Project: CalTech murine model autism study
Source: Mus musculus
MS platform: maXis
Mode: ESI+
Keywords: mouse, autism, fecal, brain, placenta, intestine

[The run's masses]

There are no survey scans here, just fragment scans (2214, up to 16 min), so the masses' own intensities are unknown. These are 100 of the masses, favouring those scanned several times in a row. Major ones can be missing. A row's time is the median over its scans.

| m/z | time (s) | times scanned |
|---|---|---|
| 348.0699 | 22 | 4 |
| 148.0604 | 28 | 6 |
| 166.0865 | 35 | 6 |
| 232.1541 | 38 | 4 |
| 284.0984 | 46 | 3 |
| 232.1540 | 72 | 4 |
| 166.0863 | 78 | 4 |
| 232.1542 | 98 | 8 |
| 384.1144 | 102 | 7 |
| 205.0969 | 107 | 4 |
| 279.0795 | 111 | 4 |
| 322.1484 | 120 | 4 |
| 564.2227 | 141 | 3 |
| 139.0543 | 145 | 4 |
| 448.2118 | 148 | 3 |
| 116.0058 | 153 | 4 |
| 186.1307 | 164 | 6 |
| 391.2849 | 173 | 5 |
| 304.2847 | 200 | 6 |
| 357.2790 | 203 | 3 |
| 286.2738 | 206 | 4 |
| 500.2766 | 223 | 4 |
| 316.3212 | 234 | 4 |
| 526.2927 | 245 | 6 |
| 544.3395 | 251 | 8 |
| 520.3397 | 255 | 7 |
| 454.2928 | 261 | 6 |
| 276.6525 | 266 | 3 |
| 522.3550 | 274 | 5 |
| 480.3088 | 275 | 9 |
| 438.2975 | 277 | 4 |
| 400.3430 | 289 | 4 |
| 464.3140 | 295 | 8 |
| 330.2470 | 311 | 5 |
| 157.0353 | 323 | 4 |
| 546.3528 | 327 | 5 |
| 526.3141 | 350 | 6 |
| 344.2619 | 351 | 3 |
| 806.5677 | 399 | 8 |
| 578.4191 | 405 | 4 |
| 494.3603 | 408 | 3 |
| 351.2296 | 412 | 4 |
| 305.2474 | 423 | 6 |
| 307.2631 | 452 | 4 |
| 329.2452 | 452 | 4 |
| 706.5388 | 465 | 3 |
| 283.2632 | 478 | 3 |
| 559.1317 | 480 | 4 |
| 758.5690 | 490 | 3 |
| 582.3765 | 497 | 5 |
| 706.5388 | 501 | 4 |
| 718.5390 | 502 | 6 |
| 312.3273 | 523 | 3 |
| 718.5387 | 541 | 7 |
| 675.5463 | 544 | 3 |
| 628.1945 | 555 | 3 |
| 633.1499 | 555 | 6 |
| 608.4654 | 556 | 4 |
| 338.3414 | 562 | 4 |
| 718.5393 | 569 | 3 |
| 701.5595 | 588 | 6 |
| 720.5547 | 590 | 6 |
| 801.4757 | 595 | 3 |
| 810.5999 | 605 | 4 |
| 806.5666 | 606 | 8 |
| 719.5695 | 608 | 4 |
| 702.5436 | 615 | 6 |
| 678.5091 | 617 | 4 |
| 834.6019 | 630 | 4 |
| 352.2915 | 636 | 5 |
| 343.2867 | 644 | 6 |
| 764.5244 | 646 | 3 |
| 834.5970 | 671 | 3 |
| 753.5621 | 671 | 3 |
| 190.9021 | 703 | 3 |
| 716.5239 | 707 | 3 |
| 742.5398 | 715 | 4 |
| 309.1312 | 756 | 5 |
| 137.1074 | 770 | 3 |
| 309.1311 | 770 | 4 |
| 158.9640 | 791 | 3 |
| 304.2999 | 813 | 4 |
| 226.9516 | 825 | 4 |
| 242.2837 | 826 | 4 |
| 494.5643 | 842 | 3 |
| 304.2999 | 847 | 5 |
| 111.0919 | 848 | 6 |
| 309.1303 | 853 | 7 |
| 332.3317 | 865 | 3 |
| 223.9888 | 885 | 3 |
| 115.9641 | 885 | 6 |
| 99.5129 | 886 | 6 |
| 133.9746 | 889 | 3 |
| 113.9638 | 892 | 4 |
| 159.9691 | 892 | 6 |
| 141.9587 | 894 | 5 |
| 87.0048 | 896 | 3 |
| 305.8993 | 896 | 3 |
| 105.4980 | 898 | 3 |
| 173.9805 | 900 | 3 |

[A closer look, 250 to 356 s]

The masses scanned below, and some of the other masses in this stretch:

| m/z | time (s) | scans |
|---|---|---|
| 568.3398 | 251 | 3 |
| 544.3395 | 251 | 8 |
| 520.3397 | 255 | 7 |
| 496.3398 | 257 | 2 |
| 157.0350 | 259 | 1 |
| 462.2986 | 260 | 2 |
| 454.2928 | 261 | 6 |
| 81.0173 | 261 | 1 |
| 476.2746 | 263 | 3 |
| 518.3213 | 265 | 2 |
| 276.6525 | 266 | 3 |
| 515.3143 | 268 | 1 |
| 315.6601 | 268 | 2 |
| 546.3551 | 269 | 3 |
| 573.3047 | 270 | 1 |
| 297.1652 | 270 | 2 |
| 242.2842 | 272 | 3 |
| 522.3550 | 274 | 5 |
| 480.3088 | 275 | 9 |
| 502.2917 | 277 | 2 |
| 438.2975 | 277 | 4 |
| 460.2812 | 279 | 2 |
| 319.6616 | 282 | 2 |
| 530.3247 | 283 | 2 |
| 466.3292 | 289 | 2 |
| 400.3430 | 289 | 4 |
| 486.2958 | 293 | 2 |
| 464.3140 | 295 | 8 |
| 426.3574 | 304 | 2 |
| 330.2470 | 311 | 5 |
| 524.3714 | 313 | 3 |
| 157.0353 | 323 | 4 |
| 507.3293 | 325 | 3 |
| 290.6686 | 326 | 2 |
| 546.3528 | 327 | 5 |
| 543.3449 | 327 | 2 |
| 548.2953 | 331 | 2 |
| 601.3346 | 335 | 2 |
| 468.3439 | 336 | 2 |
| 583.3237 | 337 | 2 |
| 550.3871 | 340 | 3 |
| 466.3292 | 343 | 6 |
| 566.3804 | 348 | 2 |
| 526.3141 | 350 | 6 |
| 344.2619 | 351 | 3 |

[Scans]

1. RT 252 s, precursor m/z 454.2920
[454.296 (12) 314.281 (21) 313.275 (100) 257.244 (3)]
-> Lipid: LPE 16:0 (C21H44NO7P, [M+H]+). The spectrum gives chain length, not branching or attachment site.
Annotated peaks: 313.275 C19H37O3+; 454.296 C21H45NO7P+ (precursor)

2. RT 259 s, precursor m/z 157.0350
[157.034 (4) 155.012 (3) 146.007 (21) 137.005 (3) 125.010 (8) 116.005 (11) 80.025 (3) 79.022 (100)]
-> Tentative composition C4H13O2S2+.
Annotated peaks: 79.022 C2H7OS+ loss of C2H6OS; 125.010 C3H9OS2+ loss of CH4O; 157.034 C4H13O2S2+ (precursor)

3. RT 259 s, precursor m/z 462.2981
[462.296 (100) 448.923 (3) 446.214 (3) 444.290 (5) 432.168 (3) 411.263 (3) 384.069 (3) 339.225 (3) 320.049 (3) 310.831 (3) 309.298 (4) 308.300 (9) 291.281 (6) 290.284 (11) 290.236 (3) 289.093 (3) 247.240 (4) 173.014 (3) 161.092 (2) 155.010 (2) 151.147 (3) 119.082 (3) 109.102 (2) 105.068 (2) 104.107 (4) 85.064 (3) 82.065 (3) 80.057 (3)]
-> Tentative composition C23H45NO6P+. This spectrum alone may not be enough to confirm it.

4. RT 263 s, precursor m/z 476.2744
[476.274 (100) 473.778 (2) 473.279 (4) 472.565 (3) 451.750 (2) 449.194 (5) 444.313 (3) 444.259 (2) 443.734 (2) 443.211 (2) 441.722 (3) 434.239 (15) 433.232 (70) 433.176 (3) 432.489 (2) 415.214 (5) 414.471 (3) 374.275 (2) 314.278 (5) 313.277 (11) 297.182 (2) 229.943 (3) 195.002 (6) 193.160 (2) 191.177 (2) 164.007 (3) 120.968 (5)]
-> Comes out with scan 1, and the two masses fit one molecule, C21H44NO7P, as [M+H]+ there and [M+Na]+ here. A weak lead: LPE 16:0, C21H44NO7P, [M+Na]+. A better scan would help confirm this.
Annotated peaks: 120.968 C2H2O4P+; 195.002 C3H9NaO6P+; 433.232 C19H39NaO7P+ loss of C2H5N; 476.274 C21H44NNaO7P+ (precursor)

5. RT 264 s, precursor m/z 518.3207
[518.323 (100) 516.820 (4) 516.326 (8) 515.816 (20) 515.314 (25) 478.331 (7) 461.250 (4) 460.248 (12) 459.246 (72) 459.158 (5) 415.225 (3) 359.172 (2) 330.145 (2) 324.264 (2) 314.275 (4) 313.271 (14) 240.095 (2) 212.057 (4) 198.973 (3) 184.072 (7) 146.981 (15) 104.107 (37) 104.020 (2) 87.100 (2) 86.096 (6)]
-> Probably LPC 16:0, C24H50NO7P, as [M+Na]+.
Annotated peaks: 86.096 C5H12N+; 104.107 C5H14NO+; 146.981 C2H5NaO4P+; 459.246 C21H41NaO7P+ loss of C3H9N; 478.331 C24H49NO6P+ loss of HNaO; 518.323 C24H50NNaO7P+ (precursor)

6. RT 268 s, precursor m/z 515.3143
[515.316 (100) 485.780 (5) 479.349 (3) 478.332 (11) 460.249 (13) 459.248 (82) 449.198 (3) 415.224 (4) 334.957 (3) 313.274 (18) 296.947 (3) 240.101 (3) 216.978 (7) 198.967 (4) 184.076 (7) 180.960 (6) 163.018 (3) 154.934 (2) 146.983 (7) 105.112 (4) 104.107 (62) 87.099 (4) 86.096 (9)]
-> Tentative composition C26H47N2O6S+. Another ion of the same compound would help confirm this.

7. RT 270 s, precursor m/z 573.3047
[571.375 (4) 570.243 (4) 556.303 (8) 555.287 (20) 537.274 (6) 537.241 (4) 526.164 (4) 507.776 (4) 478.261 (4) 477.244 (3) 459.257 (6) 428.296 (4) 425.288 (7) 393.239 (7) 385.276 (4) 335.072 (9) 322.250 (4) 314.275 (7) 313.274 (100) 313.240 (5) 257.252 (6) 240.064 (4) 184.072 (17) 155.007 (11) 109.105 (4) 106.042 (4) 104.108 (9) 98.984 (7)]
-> A weak lead: LPI 16:0, C25H49O12P, [M+H]+.
Annotated peaks: 98.984 H4O4P+; 313.274 C19H37O3+; 335.072 C9H20O11P+; 393.239 C19H38O6P+; 425.288 C24H41O6+; 459.257 C23H39O9+

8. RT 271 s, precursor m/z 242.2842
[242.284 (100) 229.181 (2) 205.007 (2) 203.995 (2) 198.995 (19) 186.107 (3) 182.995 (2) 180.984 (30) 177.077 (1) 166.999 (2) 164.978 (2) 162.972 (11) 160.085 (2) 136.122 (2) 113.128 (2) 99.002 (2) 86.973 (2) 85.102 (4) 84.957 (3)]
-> The ion is C16H36N+.

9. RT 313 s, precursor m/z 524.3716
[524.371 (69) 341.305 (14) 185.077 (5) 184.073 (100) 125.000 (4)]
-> The ion is C26H55NO7P+.
Annotated peaks: 125.000 C2H6O4P+; 184.073 C5H15NO4P+; 341.305 C21H41O3+; 524.371 C26H55NO7P+ (precursor)

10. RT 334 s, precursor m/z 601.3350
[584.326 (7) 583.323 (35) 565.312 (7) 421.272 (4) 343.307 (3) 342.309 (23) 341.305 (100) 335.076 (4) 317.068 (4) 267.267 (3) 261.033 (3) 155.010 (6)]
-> Lipid LPI 18:0 (C27H53O12P, [M+H]+); chains and positions are not fixed.
Annotated peaks: 155.010 C3H8O5P+; 341.305 C21H41O3+; 565.312 C27H50O10P+ loss of 2 H2O; 583.323 C27H52O11P+ loss of H2O

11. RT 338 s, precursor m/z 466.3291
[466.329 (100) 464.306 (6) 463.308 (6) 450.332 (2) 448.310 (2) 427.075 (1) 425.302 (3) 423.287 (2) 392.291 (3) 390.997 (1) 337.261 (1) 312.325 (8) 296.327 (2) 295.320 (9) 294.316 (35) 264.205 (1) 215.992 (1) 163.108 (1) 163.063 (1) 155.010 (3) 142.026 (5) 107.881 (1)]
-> C23H49NO6P+; most likely C23H48NO6P as [M+H]+. No structure assigned. Likely class: Glycerophospholipids.
Annotated peaks: 142.026 C2H9NO4P+; 155.010 C3H8O5P+; 294.316 C20H40N+; 312.325 C20H42NO+; 392.291 C20H43NO4P+ loss of C3H6O2; 423.287 C21H44O6P+ loss of C2H5N; 425.302 C21H46O6P+ loss of C2H3N; 466.329 C23H49NO6P+ (precursor)
Structure candidates for C23H48NO6P [M+H]+, most likely first: 0.09 CCCCCCCCC=CCCCCCCCCNCCOP(=O)(O)OCC(O)CO (in silico); 0.91 something else

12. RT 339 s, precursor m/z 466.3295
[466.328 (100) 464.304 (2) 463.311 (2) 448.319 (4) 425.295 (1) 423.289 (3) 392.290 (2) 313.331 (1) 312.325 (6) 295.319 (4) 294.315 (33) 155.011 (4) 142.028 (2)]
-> C23H49NO6P+; most likely C23H48NO6P as [M+H]+. No structure assigned.
Annotated peaks: 155.011 C3H8O5P+; 294.315 C20H40N+; 312.325 C20H42NO+; 392.290 C20H43NO4P+ loss of C3H6O2; 423.289 C21H44O6P+ loss of C2H5N; 448.319 C23H47NO5P+ loss of H2O; 466.328 C23H49NO6P+ (precursor)
Structure candidates for C23H48NO6P [M+H]+, most likely first: 0.09 CCCCCCCCC=CCCCCCCCCNCCOP(=O)(O)OCC(O)CO (in silico); 0.91 something else

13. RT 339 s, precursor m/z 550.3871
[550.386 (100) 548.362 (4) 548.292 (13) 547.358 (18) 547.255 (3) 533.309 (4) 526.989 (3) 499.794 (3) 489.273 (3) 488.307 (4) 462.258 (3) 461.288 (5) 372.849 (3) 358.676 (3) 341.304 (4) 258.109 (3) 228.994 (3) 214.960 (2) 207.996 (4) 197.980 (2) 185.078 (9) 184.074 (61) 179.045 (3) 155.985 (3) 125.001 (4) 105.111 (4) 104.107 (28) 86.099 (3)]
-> LPC 20:1, C28H56NO7P, [M+H]+; lysophosphatidylcholine by its class-specific fragments.
Annotated peaks: 104.107 C5H14NO+; 155.985 C5H3NO3P+; 179.045 C6H12O4P+; 258.109 C8H21NO6P+; 341.304 C21H41O3+; 550.386 C28H57NO7P+ (precursor)

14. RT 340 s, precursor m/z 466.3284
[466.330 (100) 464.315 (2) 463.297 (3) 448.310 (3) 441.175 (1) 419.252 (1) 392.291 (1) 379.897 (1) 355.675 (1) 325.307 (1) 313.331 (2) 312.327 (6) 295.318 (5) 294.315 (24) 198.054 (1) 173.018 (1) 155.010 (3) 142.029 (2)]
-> C23H49NO6P+; most likely C23H48NO6P as [M+H]+. No structure assigned.
Annotated peaks: 155.010 C3H8O5P+; 294.315 C20H40N+; 312.327 C20H42NO+; 392.291 C20H43NO4P+ loss of C3H6O2; 466.330 C23H49NO6P+ (precursor)
Structure candidates for C23H48NO6P [M+H]+, most likely first: 0.09 CCCCCCCCC=CCCCCCCCCNCCOP(=O)(O)OCC(O)CO (in silico); 0.91 something else

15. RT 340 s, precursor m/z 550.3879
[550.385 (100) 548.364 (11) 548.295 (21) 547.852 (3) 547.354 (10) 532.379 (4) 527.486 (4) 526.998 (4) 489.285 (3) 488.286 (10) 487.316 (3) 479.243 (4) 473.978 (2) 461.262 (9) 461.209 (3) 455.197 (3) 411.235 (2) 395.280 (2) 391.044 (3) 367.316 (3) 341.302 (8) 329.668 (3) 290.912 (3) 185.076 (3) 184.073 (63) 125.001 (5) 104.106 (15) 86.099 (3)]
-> Lipid: LPC 20:1 (C28H56NO7P, [M+H]+).
Annotated peaks: 104.106 C5H14NO+; 184.073 C5H15NO4P+; 341.302 C21H41O3+; 487.316 C26H48O6P+; 550.385 C28H57NO7P+ (precursor)

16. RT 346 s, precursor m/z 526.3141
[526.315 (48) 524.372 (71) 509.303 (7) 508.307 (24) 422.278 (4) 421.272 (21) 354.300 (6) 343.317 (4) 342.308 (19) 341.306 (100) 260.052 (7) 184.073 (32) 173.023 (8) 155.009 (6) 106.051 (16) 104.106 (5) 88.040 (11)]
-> Lipid LPS 18:0 (C24H48NO9P, [M+H]+); chains and positions are not fixed.
Annotated peaks: 88.040 C3H6NO2+; 104.106 C5H14NO+; 155.009 C3H8O5P+; 184.073 C5H15NO4P+; 260.052 C6H15NO8P+; 341.306 C21H41O3+; 354.300 C21H40NO3+; 421.272 C21H42O6P+; 526.315 C24H49NO9P+ (precursor)

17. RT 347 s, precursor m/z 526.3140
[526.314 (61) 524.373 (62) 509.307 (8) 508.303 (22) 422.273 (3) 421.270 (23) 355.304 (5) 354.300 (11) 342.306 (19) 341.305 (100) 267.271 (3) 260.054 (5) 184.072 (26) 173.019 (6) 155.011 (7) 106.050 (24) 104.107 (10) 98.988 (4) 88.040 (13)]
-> Lipid LPS 18:0 (C24H48NO9P, [M+H]+); chains and positions are not fixed.
Annotated peaks: 88.040 C3H6NO2+; 104.107 C5H14NO+; 106.050 C3H8NO3+; 173.019 C3H10O6P+; 184.072 C5H15NO4P+; 341.305 C21H41O3+; 354.300 C21H40NO3+; 421.270 C21H42O6P+; 508.303 C24H47NO8P+ loss of H2O; 526.314 C24H49NO9P+ (precursor)

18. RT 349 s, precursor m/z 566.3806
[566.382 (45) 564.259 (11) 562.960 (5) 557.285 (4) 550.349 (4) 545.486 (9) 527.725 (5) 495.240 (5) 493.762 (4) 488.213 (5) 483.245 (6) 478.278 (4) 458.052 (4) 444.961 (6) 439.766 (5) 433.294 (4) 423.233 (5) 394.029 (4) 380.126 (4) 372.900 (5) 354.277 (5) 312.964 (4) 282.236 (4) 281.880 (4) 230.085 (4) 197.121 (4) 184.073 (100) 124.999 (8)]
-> The ion is C28H57NO8P+.
Annotated peaks: 124.999 C2H6O4P+; 184.073 C5H15NO4P+; 354.277 C17H41NO4P+; 433.294 C26H41O5+; 550.349 C27H53NO8P+ loss of CH4; 566.382 C28H57NO8P+ (precursor)

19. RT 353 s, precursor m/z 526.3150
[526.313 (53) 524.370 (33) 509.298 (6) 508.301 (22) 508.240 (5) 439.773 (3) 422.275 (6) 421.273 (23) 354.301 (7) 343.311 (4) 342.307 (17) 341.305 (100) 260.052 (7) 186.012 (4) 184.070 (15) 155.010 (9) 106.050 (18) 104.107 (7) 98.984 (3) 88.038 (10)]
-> Lipid LPS 18:0 (C24H48NO9P, [M+H]+); chains and positions are not fixed.
Annotated peaks: 88.038 C3H6NO2+; 104.107 C5H14NO+; 106.050 C3H8NO3+; 155.010 C3H8O5P+; 260.052 C6H15NO8P+; 341.305 C21H41O3+; 354.301 C21H40NO3+; 421.273 C21H42O6P+; 508.301 C24H47NO8P+ loss of H2O; 526.313 C24H49NO9P+ (precursor)

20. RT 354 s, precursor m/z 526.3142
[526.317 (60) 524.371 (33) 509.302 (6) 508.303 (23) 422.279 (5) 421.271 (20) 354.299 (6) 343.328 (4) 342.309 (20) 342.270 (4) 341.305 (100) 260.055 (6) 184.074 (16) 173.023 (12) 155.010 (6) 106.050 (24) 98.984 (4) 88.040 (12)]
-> Lipid LPS 18:0 (C24H48NO9P, [M+H]+); chains and positions are not fixed.
Annotated peaks: 88.040 C3H6NO2+; 106.050 C3H8NO3+; 155.010 C3H8O5P+; 184.074 C5H15NO4P+; 341.305 C21H41O3+; 354.299 C21H40NO3+; 421.271 C21H42O6P+; 508.303 C24H47NO8P+ loss of H2O; 526.317 C24H49NO9P+ (precursor)

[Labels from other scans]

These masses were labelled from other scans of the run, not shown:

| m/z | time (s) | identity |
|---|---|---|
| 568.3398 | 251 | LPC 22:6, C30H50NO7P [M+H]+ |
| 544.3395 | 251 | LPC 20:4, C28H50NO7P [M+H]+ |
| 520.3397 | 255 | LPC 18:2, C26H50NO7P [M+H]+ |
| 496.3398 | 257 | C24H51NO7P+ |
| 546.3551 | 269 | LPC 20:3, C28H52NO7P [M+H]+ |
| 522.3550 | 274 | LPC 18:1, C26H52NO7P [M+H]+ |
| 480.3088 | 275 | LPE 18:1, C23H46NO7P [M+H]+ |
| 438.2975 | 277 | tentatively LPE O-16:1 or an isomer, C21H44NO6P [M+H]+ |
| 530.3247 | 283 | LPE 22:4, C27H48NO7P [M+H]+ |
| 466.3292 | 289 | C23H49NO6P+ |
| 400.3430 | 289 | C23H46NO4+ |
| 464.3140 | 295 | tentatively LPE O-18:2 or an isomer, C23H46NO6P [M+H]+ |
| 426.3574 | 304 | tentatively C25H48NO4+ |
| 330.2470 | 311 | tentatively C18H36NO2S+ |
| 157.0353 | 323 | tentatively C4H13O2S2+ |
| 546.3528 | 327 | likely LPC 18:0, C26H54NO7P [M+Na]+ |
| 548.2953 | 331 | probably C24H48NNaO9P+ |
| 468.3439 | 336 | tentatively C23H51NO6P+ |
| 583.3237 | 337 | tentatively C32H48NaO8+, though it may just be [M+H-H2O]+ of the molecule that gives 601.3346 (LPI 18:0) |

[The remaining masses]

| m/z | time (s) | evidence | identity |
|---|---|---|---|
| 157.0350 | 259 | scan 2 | tentatively C4H13O2S2+ |
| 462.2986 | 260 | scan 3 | tentatively C23H45NO6P+ |
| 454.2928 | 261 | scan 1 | LPE 16:0, C21H44NO7P [M+H]+ |
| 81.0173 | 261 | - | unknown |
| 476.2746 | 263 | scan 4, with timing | probably [M+Na]+ of the molecule that gives 454.2928 (LPE 16:0) |
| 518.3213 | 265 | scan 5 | likely LPC 16:0, C24H50NO7P [M+Na]+ |
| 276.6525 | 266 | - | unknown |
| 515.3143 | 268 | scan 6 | tentatively C26H47N2O6S+ |
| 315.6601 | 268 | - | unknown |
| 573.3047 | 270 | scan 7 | tentatively LPI 16:0, C25H49O12P [M+H]+ |
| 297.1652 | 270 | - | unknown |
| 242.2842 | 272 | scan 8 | probably C16H36N+ |
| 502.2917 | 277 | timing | probably [M+Na]+ of the molecule that gives 480.3088 (LPE 18:1) |
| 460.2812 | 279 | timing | probably [M+Na]+ of the molecule that gives 438.2975 (tentatively LPE O-16:1 or an isomer) |
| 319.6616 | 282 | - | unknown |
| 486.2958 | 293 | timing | probably [M+Na]+ of the molecule that gives 464.3140 (tentatively LPE O-18:2 or an isomer) |
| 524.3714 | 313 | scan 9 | C26H55NO7P+ |
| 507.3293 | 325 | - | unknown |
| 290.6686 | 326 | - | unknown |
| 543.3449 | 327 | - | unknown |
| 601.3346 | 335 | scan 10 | LPI 18:0, C27H53O12P [M+H]+ |
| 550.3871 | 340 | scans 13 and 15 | LPC 20:1, C28H56NO7P [M+H]+ |
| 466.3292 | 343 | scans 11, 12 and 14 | probably C23H48NO6P [M+H]+ |
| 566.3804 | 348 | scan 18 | C28H57NO8P+ |
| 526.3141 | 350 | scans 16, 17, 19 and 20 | LPS 18:0, C24H48NO9P [M+H]+ |
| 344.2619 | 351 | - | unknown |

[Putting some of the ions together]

- At 261 s, 2 masses probably come from one molecule, LPE 16:0 (C21H44NO7P): 454.2928 [M+H]+ and 476.2746 [M+Na]+.
- At 275 s, 2 masses probably come from one molecule, LPE 18:1 (C23H46NO7P): 480.3088 [M+H]+ and 502.2917 [M+Na]+.
- At 277 s, 2 masses probably come from one molecule, tentatively LPE O-16:1 or an isomer (C21H44NO6P): 438.2975 [M+H]+ and 460.2812 [M+Na]+.
- At 295 s, 2 masses probably come from one molecule, tentatively LPE O-18:2 or an isomer (C23H46NO6P): 464.3140 [M+H]+ and 486.2958 [M+Na]+.